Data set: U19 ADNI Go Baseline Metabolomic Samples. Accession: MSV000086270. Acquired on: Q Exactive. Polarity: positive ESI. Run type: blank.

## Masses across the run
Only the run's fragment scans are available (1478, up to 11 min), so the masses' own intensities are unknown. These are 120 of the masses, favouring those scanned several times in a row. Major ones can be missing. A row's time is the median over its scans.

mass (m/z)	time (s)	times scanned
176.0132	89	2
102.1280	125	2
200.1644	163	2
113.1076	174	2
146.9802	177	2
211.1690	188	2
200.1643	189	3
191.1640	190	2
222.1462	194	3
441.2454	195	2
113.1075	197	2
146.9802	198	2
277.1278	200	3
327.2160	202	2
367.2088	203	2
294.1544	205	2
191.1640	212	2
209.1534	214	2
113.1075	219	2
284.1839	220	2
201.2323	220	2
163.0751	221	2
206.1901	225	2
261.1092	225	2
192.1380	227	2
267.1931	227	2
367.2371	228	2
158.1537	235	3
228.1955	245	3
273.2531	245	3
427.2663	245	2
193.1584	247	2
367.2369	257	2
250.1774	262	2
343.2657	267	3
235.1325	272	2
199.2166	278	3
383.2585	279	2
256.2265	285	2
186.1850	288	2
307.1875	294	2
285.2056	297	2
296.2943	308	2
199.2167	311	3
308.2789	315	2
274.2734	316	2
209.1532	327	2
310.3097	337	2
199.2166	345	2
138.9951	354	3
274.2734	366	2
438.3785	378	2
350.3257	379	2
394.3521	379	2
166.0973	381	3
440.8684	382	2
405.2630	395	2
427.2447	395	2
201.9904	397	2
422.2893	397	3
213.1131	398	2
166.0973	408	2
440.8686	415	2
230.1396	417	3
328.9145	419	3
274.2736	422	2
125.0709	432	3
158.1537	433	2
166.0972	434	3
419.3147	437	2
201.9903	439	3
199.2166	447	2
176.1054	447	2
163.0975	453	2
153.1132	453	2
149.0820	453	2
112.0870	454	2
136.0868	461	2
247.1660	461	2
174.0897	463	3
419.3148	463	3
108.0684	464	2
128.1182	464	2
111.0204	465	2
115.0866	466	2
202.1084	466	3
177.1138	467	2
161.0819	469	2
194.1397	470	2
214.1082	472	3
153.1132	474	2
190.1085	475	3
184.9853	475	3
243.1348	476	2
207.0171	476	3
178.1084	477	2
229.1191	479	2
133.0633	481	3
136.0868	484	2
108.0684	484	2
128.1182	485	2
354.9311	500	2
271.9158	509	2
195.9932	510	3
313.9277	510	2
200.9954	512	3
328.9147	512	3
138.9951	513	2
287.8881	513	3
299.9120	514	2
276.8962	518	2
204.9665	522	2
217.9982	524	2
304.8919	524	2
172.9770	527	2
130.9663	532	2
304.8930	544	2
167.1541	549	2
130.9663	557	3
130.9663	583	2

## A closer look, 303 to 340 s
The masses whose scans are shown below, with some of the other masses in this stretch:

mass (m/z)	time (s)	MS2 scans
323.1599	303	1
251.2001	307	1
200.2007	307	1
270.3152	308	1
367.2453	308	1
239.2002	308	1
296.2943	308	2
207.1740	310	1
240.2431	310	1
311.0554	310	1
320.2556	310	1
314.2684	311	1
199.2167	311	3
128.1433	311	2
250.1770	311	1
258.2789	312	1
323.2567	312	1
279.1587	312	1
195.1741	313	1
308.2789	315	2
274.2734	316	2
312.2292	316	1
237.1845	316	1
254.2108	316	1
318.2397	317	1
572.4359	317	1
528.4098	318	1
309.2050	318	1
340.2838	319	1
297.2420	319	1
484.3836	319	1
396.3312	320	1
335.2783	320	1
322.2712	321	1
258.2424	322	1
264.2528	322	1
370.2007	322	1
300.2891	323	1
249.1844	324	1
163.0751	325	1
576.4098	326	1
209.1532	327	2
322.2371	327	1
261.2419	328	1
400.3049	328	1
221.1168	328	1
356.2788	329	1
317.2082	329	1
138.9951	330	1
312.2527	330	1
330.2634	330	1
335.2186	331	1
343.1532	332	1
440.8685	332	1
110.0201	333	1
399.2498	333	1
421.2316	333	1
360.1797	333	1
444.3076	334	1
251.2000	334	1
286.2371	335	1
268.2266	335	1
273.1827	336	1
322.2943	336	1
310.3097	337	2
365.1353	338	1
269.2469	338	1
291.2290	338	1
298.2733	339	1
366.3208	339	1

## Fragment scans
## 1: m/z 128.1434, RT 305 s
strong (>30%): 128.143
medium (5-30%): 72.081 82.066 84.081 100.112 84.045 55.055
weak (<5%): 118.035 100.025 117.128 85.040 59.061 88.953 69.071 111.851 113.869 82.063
Ion C8H18N+, likely [M+H]+ of C8H17N; structure open.

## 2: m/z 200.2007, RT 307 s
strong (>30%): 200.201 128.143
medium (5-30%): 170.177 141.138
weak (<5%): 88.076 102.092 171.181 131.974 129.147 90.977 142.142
Ion C12H26NO+, likely [M+H]+ of C12H25NO; structure open.
Assigned peaks: m/z 88.076 C4H10NO+; m/z 102.092 C5H12NO+ (loss of C7H14); m/z 128.143 C8H18N+ (loss of C4H8O); m/z 200.201 C12H26NO+ (precursor)

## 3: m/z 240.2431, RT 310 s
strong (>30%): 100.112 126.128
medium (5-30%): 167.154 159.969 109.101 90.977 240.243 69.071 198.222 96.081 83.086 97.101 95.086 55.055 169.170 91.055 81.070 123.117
Ion C14H30N3+, likely [M+H]+ of C14H29N3; structure open.
Assigned peaks: m/z 55.055 C4H7+; m/z 69.071 C5H9+; m/z 81.070 C6H9+; m/z 83.086 C6H11+; m/z 91.055 C7H7+; m/z 95.086 C7H11+; m/z 96.081 C6H10N+; m/z 97.101 C7H13+; m/z 100.112 C6H14N+; m/z 109.101 C8H13+; m/z 123.117 C9H15+; m/z 126.128 C8H16N+; m/z 167.154 C10H19N2+ (loss of C4H11N); m/z 169.170 C10H21N2+ (loss of C4H9N); m/z 198.222 C13H28N+ (loss of CH2N2); m/z 240.243 C14H30N3+ (precursor)

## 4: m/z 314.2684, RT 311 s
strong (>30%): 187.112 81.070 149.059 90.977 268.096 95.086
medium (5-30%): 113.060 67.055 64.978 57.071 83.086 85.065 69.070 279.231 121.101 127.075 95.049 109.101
Best ion formula, uncertain: C18H36NO3+.
Assigned peaks: m/z 57.071 C4H9+; m/z 67.055 C5H7+; m/z 69.070 C5H9+; m/z 81.070 C6H9+; m/z 83.086 C6H11+; m/z 85.065 C5H9O+; m/z 95.049 C6H7O+; m/z 95.086 C7H11+; m/z 109.101 C8H13+; m/z 113.060 C6H9O2+; m/z 121.101 C9H13+; m/z 127.075 C7H11O2+; m/z 279.231 C18H31O2+ (loss of H2O + NH3)

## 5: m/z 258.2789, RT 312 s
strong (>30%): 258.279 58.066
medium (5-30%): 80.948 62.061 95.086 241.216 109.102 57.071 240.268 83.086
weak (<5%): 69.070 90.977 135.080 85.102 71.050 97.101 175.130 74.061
The ion is C16H36NO+.
Assigned peaks: m/z 57.071 C4H9+; m/z 58.066 C3H8N+; m/z 62.061 C2H8NO+; m/z 69.070 C5H9+; m/z 71.050 C4H7O+; m/z 74.061 C3H8NO+; m/z 83.086 C6H11+; m/z 85.102 C6H13+; m/z 95.086 C7H11+; m/z 97.101 C7H13+; m/z 109.102 C8H13+; m/z 258.279 C16H36NO+ (precursor)

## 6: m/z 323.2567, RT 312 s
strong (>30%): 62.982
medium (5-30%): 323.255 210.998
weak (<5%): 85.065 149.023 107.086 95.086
The ion is C20H35O3+. This scan alone may not settle the call. Much of the strong signal is not assigned to this ion.

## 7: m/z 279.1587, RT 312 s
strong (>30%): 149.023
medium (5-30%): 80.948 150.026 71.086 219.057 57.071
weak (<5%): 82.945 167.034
Ion C16H23O4+, likely [M+H]+ of C16H22O4; structure open.
Assigned peaks: m/z 57.071 C4H9+; m/z 71.086 C5H11+; m/z 149.023 C8H5O3+; m/z 167.034 C8H7O4+

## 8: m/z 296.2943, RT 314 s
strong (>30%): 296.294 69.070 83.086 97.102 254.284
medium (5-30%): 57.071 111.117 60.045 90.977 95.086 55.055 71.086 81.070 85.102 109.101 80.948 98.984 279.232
The ion is C19H38NO+.
Assigned peaks: m/z 55.055 C4H7+; m/z 57.071 C4H9+; m/z 60.045 C2H6NO+; m/z 69.070 C5H9+; m/z 71.086 C5H11+; m/z 81.070 C6H9+; m/z 83.086 C6H11+; m/z 85.102 C6H13+; m/z 95.086 C7H11+; m/z 97.102 C7H13+; m/z 109.101 C8H13+; m/z 111.117 C8H15+; m/z 254.284 C17H36N+ (loss of C2H2O); m/z 296.294 C19H38NO+ (precursor)

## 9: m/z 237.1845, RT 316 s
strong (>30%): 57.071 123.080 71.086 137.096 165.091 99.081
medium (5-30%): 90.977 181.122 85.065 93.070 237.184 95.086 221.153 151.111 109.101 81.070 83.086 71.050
Ion C15H25O2+, likely [M+H]+ of C15H24O2; structure open.
Assigned peaks: m/z 57.071 C4H9+; m/z 71.050 C4H7O+; m/z 71.086 C5H11+; m/z 81.070 C6H9+; m/z 83.086 C6H11+; m/z 85.065 C5H9O+; m/z 93.070 C7H9+; m/z 95.086 C7H11+; m/z 99.081 C6H11O+; m/z 109.101 C8H13+; m/z 123.080 C8H11O+; m/z 137.096 C9H13O+; m/z 151.111 C10H15O+ (loss of C5H10O); m/z 165.091 C10H13O2+ (loss of C5H12); m/z 181.122 C11H17O2+ (loss of C4H8); m/z 221.153 C14H21O2+ (loss of CH4); m/z 237.184 C15H25O2+ (precursor)

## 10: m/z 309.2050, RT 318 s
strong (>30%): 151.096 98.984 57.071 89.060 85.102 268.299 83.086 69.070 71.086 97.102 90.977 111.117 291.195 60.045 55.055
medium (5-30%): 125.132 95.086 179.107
The ion is C18H29O4+.
Assigned peaks: m/z 55.055 C4H7+; m/z 57.071 C4H9+; m/z 69.070 C5H9+; m/z 71.086 C5H11+; m/z 83.086 C6H11+; m/z 85.102 C6H13+; m/z 95.086 C7H11+; m/z 97.102 C7H13+; m/z 111.117 C8H15+; m/z 125.132 C9H17+; m/z 151.096 C6H15O4+; m/z 179.107 C11H15O2+

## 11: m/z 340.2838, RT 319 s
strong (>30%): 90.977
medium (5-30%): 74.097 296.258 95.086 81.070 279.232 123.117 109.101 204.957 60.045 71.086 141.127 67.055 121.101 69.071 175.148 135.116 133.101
Ion C20H38NO3+, likely [M+H]+ of C20H37NO3; structure open.
Assigned peaks: m/z 60.045 C2H6NO+; m/z 67.055 C5H7+; m/z 69.071 C5H9+; m/z 71.086 C5H11+; m/z 74.097 C4H12N+; m/z 81.070 C6H9+; m/z 95.086 C7H11+; m/z 109.101 C8H13+; m/z 121.101 C9H13+; m/z 123.117 C9H15+; m/z 133.101 C10H13+; m/z 135.116 C10H15+; m/z 141.127 C9H17O+; m/z 175.148 C13H19+; m/z 279.232 C18H31O2+ (loss of C2H7NO)
Ranked candidates for C20H37NO3 [M+H]+: 12-hydroxy-1-(oxazetidin-2-yl)octadec-9-en-1-one, CCCCCCC(O)CC=CCCCCCCCC(=O)N1CCO1 (19%); not listed (81%)

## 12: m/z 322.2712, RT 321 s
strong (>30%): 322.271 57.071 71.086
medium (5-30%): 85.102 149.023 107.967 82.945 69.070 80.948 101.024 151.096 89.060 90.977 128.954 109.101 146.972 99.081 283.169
The ion is C18H37NNaO2+. Another ion of the same compound would help confirm this.
Assigned peaks: m/z 57.071 C4H9+; m/z 69.070 C5H9+; m/z 71.086 C5H11+; m/z 85.102 C6H13+; m/z 99.081 C6H11O+; m/z 109.101 C8H13+; m/z 322.271 C18H37NNaO2+ (precursor)

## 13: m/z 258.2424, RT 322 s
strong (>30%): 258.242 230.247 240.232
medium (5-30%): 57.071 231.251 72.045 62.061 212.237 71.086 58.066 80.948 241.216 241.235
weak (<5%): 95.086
Ion C15H32NO2+, likely [M+H]+ of C15H31NO2; structure open. Likely class: Carboxylic acids and derivatives.
Assigned peaks: m/z 57.071 C4H9+; m/z 58.066 C3H8N+; m/z 62.061 C2H8NO+; m/z 71.086 C5H11+; m/z 72.045 C3H6NO+; m/z 95.086 C7H11+; m/z 212.237 C14H30N+ (loss of CH2O2); m/z 230.247 C14H32NO+ (loss of CO); m/z 240.232 C15H30NO+ (loss of H2O); m/z 241.216 C15H29O2+ (loss of NH3); m/z 258.242 C15H32NO2+ (precursor)
Ranked candidates for C15H31NO2 [M+H]+: CCCCCCCCCCCCN(C=O)CCO (in silico) (20%); not listed (80%)

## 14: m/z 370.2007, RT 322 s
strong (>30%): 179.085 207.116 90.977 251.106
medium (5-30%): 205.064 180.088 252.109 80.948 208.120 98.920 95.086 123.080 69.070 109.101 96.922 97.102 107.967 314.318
Best ion formula, uncertain: C22H28NO4+. Another ion of the same compound would help confirm this.
Assigned peaks: m/z 69.070 C5H9+; m/z 95.086 C7H11+; m/z 97.102 C7H13+; m/z 109.101 C8H13+; m/z 123.080 C8H11O+; m/z 179.085 C14H11+; m/z 207.116 C16H15+

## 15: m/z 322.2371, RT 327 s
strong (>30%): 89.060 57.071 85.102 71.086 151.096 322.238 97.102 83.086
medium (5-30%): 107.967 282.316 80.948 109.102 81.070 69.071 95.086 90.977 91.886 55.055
The ion is C19H32NO3+.
Assigned peaks: m/z 55.055 C4H7+; m/z 57.071 C4H9+; m/z 69.071 C5H9+; m/z 71.086 C5H11+; m/z 81.070 C6H9+; m/z 83.086 C6H11+; m/z 85.102 C6H13+; m/z 95.086 C7H11+; m/z 97.102 C7H13+; m/z 109.102 C8H13+; m/z 322.238 C19H32NO3+ (precursor)

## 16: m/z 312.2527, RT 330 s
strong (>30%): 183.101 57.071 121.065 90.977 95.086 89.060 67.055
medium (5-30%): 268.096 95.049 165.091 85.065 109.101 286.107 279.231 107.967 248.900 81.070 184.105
Ion C18H34NO3+, likely [M+NH4]+ of C18H30O3; structure open.
Assigned peaks: m/z 57.071 C4H9+; m/z 67.055 C5H7+; m/z 81.070 C6H9+; m/z 85.065 C5H9O+; m/z 95.049 C6H7O+; m/z 95.086 C7H11+; m/z 109.101 C8H13+; m/z 121.065 C8H9O+; m/z 165.091 C10H13O2+; m/z 183.101 C10H15O3+
Ranked candidates for C18H30O3 [M+NH4]+: NP-40, CC(C)(C)CC(C)(C)c1ccc(OCCOCCO)cc1 (52%); 2-[2-[2-(2,4,4-trimethylpentan-2-yl)phenoxy]ethoxy]ethanol, CC(C)(C)CC(C)(C)c1ccccc1OCCOCCO (4%); not listed (44%)

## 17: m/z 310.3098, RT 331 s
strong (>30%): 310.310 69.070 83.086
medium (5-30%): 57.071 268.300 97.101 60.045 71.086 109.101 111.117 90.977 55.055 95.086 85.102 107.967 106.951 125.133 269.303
The ion is C20H40NO+.
Assigned peaks: m/z 55.055 C4H7+; m/z 57.071 C4H9+; m/z 60.045 C2H6NO+; m/z 69.070 C5H9+; m/z 71.086 C5H11+; m/z 83.086 C6H11+; m/z 85.102 C6H13+; m/z 95.086 C7H11+; m/z 97.101 C7H13+; m/z 109.101 C8H13+; m/z 111.117 C8H15+; m/z 125.133 C9H17+; m/z 268.300 C18H38N+ (loss of C2H2O); m/z 310.310 C20H40NO+ (precursor)

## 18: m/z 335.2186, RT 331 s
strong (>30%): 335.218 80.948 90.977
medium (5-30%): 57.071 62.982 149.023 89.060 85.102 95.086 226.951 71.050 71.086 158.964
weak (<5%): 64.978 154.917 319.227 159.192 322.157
The ion is C18H32NaO4+. Another ion of the same compound would help confirm this.

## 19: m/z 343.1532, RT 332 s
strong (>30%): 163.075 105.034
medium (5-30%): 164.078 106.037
Tentatively Di(propylene glycol) dibenzoate, CC(COCC(C)OC(=O)c1ccccc1)OC(=O)c1ccccc1 (C20H22O5, [M+H]+). Likely class: Benzene and substituted derivatives.
Assigned peaks: m/z 105.034 C7H5O+; m/z 163.075 C10H11O2+
Ranked candidates for C20H22O5 [M+H]+: Di(propylene glycol) dibenzoate, CC(COCC(C)OC(=O)c1ccccc1)OC(=O)c1ccccc1 (61%); 2-(2-benzoyloxypropoxy)propyl benzoate, CC(COC(=O)c1ccccc1)OCC(C)OC(=O)c1ccccc1 (11%); 3-(3-benzoyloxypropoxy)propyl benzoate, O=C(OCCCOCCCOC(=O)c1ccccc1)c1ccccc1 (10%); 2-(1-benzoyloxypropan-2-yloxy)propyl benzoate, CC(COC(=O)c1ccccc1)OC(C)COC(=O)c1ccccc1 (9%); not listed (9%)

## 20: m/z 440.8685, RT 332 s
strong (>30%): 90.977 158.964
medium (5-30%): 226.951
Reads as inorganic or metal-containing ion.

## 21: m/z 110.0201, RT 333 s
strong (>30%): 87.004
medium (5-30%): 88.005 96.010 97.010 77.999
Reads as inorganic or metal-containing ion. This scan alone may not settle the call.

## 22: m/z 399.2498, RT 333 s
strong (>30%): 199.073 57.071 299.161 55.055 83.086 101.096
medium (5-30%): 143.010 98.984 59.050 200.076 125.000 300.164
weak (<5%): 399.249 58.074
Tri(butoxyethyl)phosphate, CCCCOCCOP(=O)(OCCOCCCC)OCCOCCCC; C18H39O7P, [M+H]+. No standard was run.
Assigned peaks: m/z 55.055 C4H7+; m/z 57.071 C4H9+; m/z 59.050 C3H7O+; m/z 83.086 C6H11+; m/z 98.984 H4O4P+; m/z 101.096 C6H13O+; m/z 125.000 C2H6O4P+; m/z 143.010 C2H8O5P+; m/z 199.073 C6H16O5P+; m/z 399.249 C18H40O7P+ (precursor)
Ranked candidates for C18H39O7P [M+H]+: Tri(butoxyethyl)phosphate, CCCCOCCOP(=O)(OCCOCCCC)OCCOCCCC (97%); not listed (3%)

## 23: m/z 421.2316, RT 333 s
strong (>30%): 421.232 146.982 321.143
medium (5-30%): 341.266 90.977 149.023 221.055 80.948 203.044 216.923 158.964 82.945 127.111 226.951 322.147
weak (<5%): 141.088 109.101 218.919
Appears at about the same time as scan 22, and the two masses fit one molecule, C18H39O7P, as [M+H]+ there and [M+Na]+ here. [M+Na]+ of C18H39O7P, probably Tri(butoxyethyl)phosphate, CCCCOCCOP(=O)(OCCOCCCC)OCCOCCCC. This scan alone may not settle the call.
Assigned peaks: m/z 109.101 C8H13+; m/z 127.111 C8H15O+; m/z 141.088 C6H14NaO2+; m/z 146.982 C2H5NaO4P+; m/z 203.044 C6H13NaO4P+; m/z 221.055 C6H15NaO5P+; m/z 341.266 C18H38NaO4+ (loss of HPO3); m/z 421.232 C18H39NaO7P+ (precursor)
Ranked candidates for C18H39O7P [M+Na]+: Tri(butoxyethyl)phosphate, CCCCOCCOP(=O)(OCCOCCCC)OCCOCCCC (80%); not listed (20%)

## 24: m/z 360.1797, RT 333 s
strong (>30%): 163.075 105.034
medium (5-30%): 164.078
Appears at about the same time as scan 19, and together they fit one molecule, C20H22O5, as [M+H]+ there and [M+NH4]+ here. Tentatively Di(propylene glycol) dibenzoate, CC(COCC(C)OC(=O)c1ccccc1)OC(=O)c1ccccc1 (C20H22O5, [M+NH4]+).
Assigned peaks: m/z 105.034 C7H5O+; m/z 163.075 C10H11O2+
Ranked candidates for C20H22O5 [M+NH4]+: Di(propylene glycol) dibenzoate, CC(COCC(C)OC(=O)c1ccccc1)OC(=O)c1ccccc1 (63%); 2-(2-benzoyloxypropoxy)propyl benzoate, CC(COC(=O)c1ccccc1)OCC(C)OC(=O)c1ccccc1 (14%); 2-(1-benzoyloxypropan-2-yloxy)propyl benzoate, CC(COC(=O)c1ccccc1)OC(C)COC(=O)c1ccccc1 (6%); 3-(3-benzoyloxypropoxy)propyl benzoate, O=C(OCCCOCCCOC(=O)c1ccccc1)c1ccccc1 (4%); not listed (13%)

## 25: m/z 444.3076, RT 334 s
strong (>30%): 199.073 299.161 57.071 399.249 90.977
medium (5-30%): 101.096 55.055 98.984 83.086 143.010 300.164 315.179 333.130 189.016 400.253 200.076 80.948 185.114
Ion C20H47NO7P+, likely [M+NH4]+ of C20H43O7P; structure open.
Assigned peaks: m/z 55.055 C4H7+; m/z 57.071 C4H9+; m/z 83.086 C6H11+; m/z 98.984 H4O4P+; m/z 101.096 C6H13O+; m/z 143.010 C2H8O5P+; m/z 189.016 C3H10O7P+; m/z 199.073 C6H16O5P+; m/z 299.161 C12H28O6P+

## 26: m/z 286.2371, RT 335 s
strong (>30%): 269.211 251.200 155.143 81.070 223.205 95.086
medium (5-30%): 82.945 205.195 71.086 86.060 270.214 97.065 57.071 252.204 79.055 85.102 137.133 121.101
The ion is C16H32NO3+.
Assigned peaks: m/z 57.071 C4H9+; m/z 71.086 C5H11+; m/z 79.055 C6H7+; m/z 81.070 C6H9+; m/z 85.102 C6H13+; m/z 95.086 C7H11+; m/z 97.065 C6H9O+; m/z 121.101 C9H13+; m/z 137.133 C10H17+; m/z 155.143 C10H19O+; m/z 205.195 C15H25+; m/z 223.205 C15H27O+ (loss of CH5NO2); m/z 251.200 C16H27O2+ (loss of H2O + NH3); m/z 269.211 C16H29O3+ (loss of NH3)

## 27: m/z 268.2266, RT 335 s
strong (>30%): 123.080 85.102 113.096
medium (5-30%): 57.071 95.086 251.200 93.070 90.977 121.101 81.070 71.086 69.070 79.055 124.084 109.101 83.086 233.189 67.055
Ion C16H30NO2+, likely [M+NH4]+ of C16H26O2; structure open.
Assigned peaks: m/z 57.071 C4H9+; m/z 67.055 C5H7+; m/z 69.070 C5H9+; m/z 71.086 C5H11+; m/z 79.055 C6H7+; m/z 81.070 C6H9+; m/z 83.086 C6H11+; m/z 85.102 C6H13+; m/z 93.070 C7H9+; m/z 95.086 C7H11+; m/z 109.101 C8H13+; m/z 113.096 C7H13O+; m/z 121.101 C9H13+; m/z 123.080 C8H11O+; m/z 233.189 C16H25O+ (loss of H2O + NH3); m/z 251.200 C16H27O2+ (loss of NH3)

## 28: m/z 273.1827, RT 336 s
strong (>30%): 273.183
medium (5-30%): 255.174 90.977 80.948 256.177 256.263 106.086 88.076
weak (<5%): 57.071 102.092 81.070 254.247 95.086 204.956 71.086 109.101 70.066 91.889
Comes out with scan 27, and the two masses fit one molecule, C16H26O2, as [M+NH4]+ there and [M+Na]+ here. That would make the ion C16H26NaO2+.

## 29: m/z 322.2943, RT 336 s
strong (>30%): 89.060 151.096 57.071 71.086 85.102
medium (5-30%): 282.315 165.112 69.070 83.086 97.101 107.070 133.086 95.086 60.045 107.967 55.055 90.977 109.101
Tentatively 2-[2-(2-undecoxyethoxy)ethoxy]ethanol, CCCCCCCCCCCOCCOCCOCCO or a related isomer (C17H36O4, [M+NH4]+).
Assigned peaks: m/z 55.055 C4H7+; m/z 57.071 C4H9+; m/z 69.070 C5H9+; m/z 71.086 C5H11+; m/z 83.086 C6H11+; m/z 85.102 C6H13+; m/z 95.086 C7H11+; m/z 97.101 C7H13+; m/z 107.070 C4H11O3+; m/z 109.101 C8H13+; m/z 151.096 C6H15O4+; m/z 165.112 C7H17O4+

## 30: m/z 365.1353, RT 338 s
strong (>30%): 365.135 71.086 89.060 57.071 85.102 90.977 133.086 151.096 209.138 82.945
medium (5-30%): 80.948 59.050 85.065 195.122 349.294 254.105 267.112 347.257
Tentatively Di(propylene glycol) dibenzoate, CC(COCC(C)OC(=O)c1ccccc1)OC(=O)c1ccccc1 or a related isomer (C20H22O5, [M+Na]+). Another ion of the same compound would help confirm this.
Assigned peaks: m/z 57.071 C4H9+; m/z 59.050 C3H7O+; m/z 71.086 C5H11+; m/z 85.065 C5H9O+; m/z 85.102 C6H13+; m/z 151.096 C6H15O4+; m/z 365.135 C20H22NaO5+ (precursor)

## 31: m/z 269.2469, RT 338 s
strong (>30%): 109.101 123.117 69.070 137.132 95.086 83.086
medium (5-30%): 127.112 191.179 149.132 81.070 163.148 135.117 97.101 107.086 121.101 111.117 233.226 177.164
Ion C17H33O2+, likely [M+H]+ of C17H32O2; structure open.
Assigned peaks: m/z 69.070 C5H9+; m/z 81.070 C6H9+; m/z 83.086 C6H11+; m/z 95.086 C7H11+; m/z 97.101 C7H13+; m/z 107.086 C8H11+; m/z 109.101 C8H13+; m/z 111.117 C8H15+; m/z 121.101 C9H13+; m/z 123.117 C9H15+; m/z 127.112 C8H15O+; m/z 135.117 C10H15+; m/z 137.132 C10H17+; m/z 191.179 C14H23+; m/z 233.226 C17H29+ (loss of 2 H2O)
Ranked candidates for C17H32O2 [M+H]+: CC(O)CC1C(C)(O)CCC2C(C)(C)CCCC21C (16%); not listed (84%)

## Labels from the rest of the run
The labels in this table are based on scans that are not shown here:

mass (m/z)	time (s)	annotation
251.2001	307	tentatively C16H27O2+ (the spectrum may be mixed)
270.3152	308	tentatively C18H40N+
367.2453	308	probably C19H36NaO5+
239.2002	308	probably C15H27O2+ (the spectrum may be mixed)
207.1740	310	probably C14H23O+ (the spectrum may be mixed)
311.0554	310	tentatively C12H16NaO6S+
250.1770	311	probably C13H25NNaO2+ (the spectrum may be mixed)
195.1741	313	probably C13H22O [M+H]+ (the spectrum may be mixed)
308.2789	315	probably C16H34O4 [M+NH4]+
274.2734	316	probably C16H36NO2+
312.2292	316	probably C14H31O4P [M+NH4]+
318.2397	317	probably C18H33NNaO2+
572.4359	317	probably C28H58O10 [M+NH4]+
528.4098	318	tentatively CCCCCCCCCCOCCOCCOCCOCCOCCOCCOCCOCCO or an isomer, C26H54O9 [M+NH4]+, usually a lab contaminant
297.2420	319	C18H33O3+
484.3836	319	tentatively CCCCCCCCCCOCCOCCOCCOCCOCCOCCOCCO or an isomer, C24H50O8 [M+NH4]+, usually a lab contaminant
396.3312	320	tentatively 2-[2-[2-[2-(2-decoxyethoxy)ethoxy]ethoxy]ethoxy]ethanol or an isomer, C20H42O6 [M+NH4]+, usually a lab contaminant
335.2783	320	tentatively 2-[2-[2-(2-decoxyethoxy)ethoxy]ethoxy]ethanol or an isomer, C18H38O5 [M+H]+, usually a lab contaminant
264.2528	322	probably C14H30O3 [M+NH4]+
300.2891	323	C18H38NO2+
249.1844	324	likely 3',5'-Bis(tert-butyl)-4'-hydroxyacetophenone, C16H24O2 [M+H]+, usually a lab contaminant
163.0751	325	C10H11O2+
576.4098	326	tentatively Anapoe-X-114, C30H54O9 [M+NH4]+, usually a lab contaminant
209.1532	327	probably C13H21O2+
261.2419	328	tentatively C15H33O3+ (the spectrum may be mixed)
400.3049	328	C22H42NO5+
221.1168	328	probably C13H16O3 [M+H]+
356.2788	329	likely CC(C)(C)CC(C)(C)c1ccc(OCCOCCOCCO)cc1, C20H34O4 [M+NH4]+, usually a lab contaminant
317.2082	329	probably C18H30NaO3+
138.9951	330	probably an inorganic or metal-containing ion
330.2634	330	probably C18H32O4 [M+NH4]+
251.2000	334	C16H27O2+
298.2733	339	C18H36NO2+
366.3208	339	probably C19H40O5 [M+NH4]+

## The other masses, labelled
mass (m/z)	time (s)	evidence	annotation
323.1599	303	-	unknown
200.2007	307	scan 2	probably C12H25NO [M+H]+
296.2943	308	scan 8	C19H38NO+
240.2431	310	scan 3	probably C14H29N3 [M+H]+
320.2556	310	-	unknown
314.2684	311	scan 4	tentatively C18H36NO3+
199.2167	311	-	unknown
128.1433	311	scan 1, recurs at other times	probably C8H17N [M+H]+ (perhaps background, or a peak's tail)
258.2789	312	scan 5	C16H36NO+
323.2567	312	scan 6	probably C20H35O3+ (the spectrum may be mixed)
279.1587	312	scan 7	probably C16H22O4 [M+H]+
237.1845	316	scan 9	probably C15H24O2 [M+H]+
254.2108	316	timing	probably [M+NH4]+ of the molecule that gives 237.1845 (C15H24O2)
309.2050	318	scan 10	C18H29O4+
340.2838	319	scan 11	probably C20H37NO3 [M+H]+
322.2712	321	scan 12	probably C18H37NNaO2+
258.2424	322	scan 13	probably C15H31NO2 [M+H]+
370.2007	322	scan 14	tentatively C22H28NO4+
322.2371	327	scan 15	C19H32NO3+
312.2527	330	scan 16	probably C18H30O3 [M+NH4]+
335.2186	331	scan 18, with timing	probably [M+Na]+ of the molecule that gives 330.2634 (C18H32O4)
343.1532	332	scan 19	tentatively Di(propylene glycol) dibenzoate, C20H22O5 [M+H]+, usually a lab contaminant
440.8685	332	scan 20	probably an inorganic or metal-containing ion
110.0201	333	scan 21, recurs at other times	probably an inorganic or metal-containing ion (perhaps background, or a peak's tail)
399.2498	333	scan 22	Tri(butoxyethyl)phosphate, C18H39O7P [M+H]+, usually a lab contaminant
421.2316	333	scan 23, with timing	probably [M+Na]+ of the molecule that gives 399.2498 (Tri(butoxyethyl)phosphate), usually a lab contaminant
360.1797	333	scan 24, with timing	probably [M+NH4]+ of the molecule that gives 343.1532 (tentatively Di(propylene glycol) dibenzoate), usually a lab contaminant
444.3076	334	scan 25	probably C20H43O7P [M+NH4]+
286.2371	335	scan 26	C16H32NO3+
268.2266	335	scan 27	probably C16H26O2 [M+NH4]+
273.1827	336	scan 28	probably C16H26NaO2+
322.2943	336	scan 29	tentatively 2-[2-(2-undecoxyethoxy)ethoxy]ethanol or an isomer, C17H36O4 [M+NH4]+, usually a lab contaminant
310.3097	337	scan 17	C20H40NO+
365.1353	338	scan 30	tentatively Di(propylene glycol) dibenzoate or an isomer, C20H22O5 [M+Na]+, usually a lab contaminant
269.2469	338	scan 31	probably C17H32O2 [M+H]+
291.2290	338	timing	probably [M+Na]+ of the molecule that gives 269.2469 (C17H32O2)

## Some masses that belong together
- At 316 s, 2 masses probably come from one molecule, C15H24O2: 237.1845 [M+H]+ and 254.2108 [M+NH4]+.
- At 330 s, 2 masses probably come from one molecule, C18H32O4: 330.2634 [M+NH4]+ and 335.2186 [M+Na]+.
- At 332 s, 2 masses probably come from one molecule, tentatively Di(propylene glycol) dibenzoate (C20H22O5), usually a lab contaminant: 343.1532 [M+H]+ and 360.1797 [M+NH4]+.
- At 333 s, 2 masses probably come from one molecule, Tri(butoxyethyl)phosphate (C18H39O7P), usually a lab contaminant: 399.2498 [M+H]+ and 421.2316 [M+Na]+.
- At 338 s, 2 masses probably come from one molecule, C17H32O2: 269.2469 [M+H]+ and 291.2290 [M+Na]+.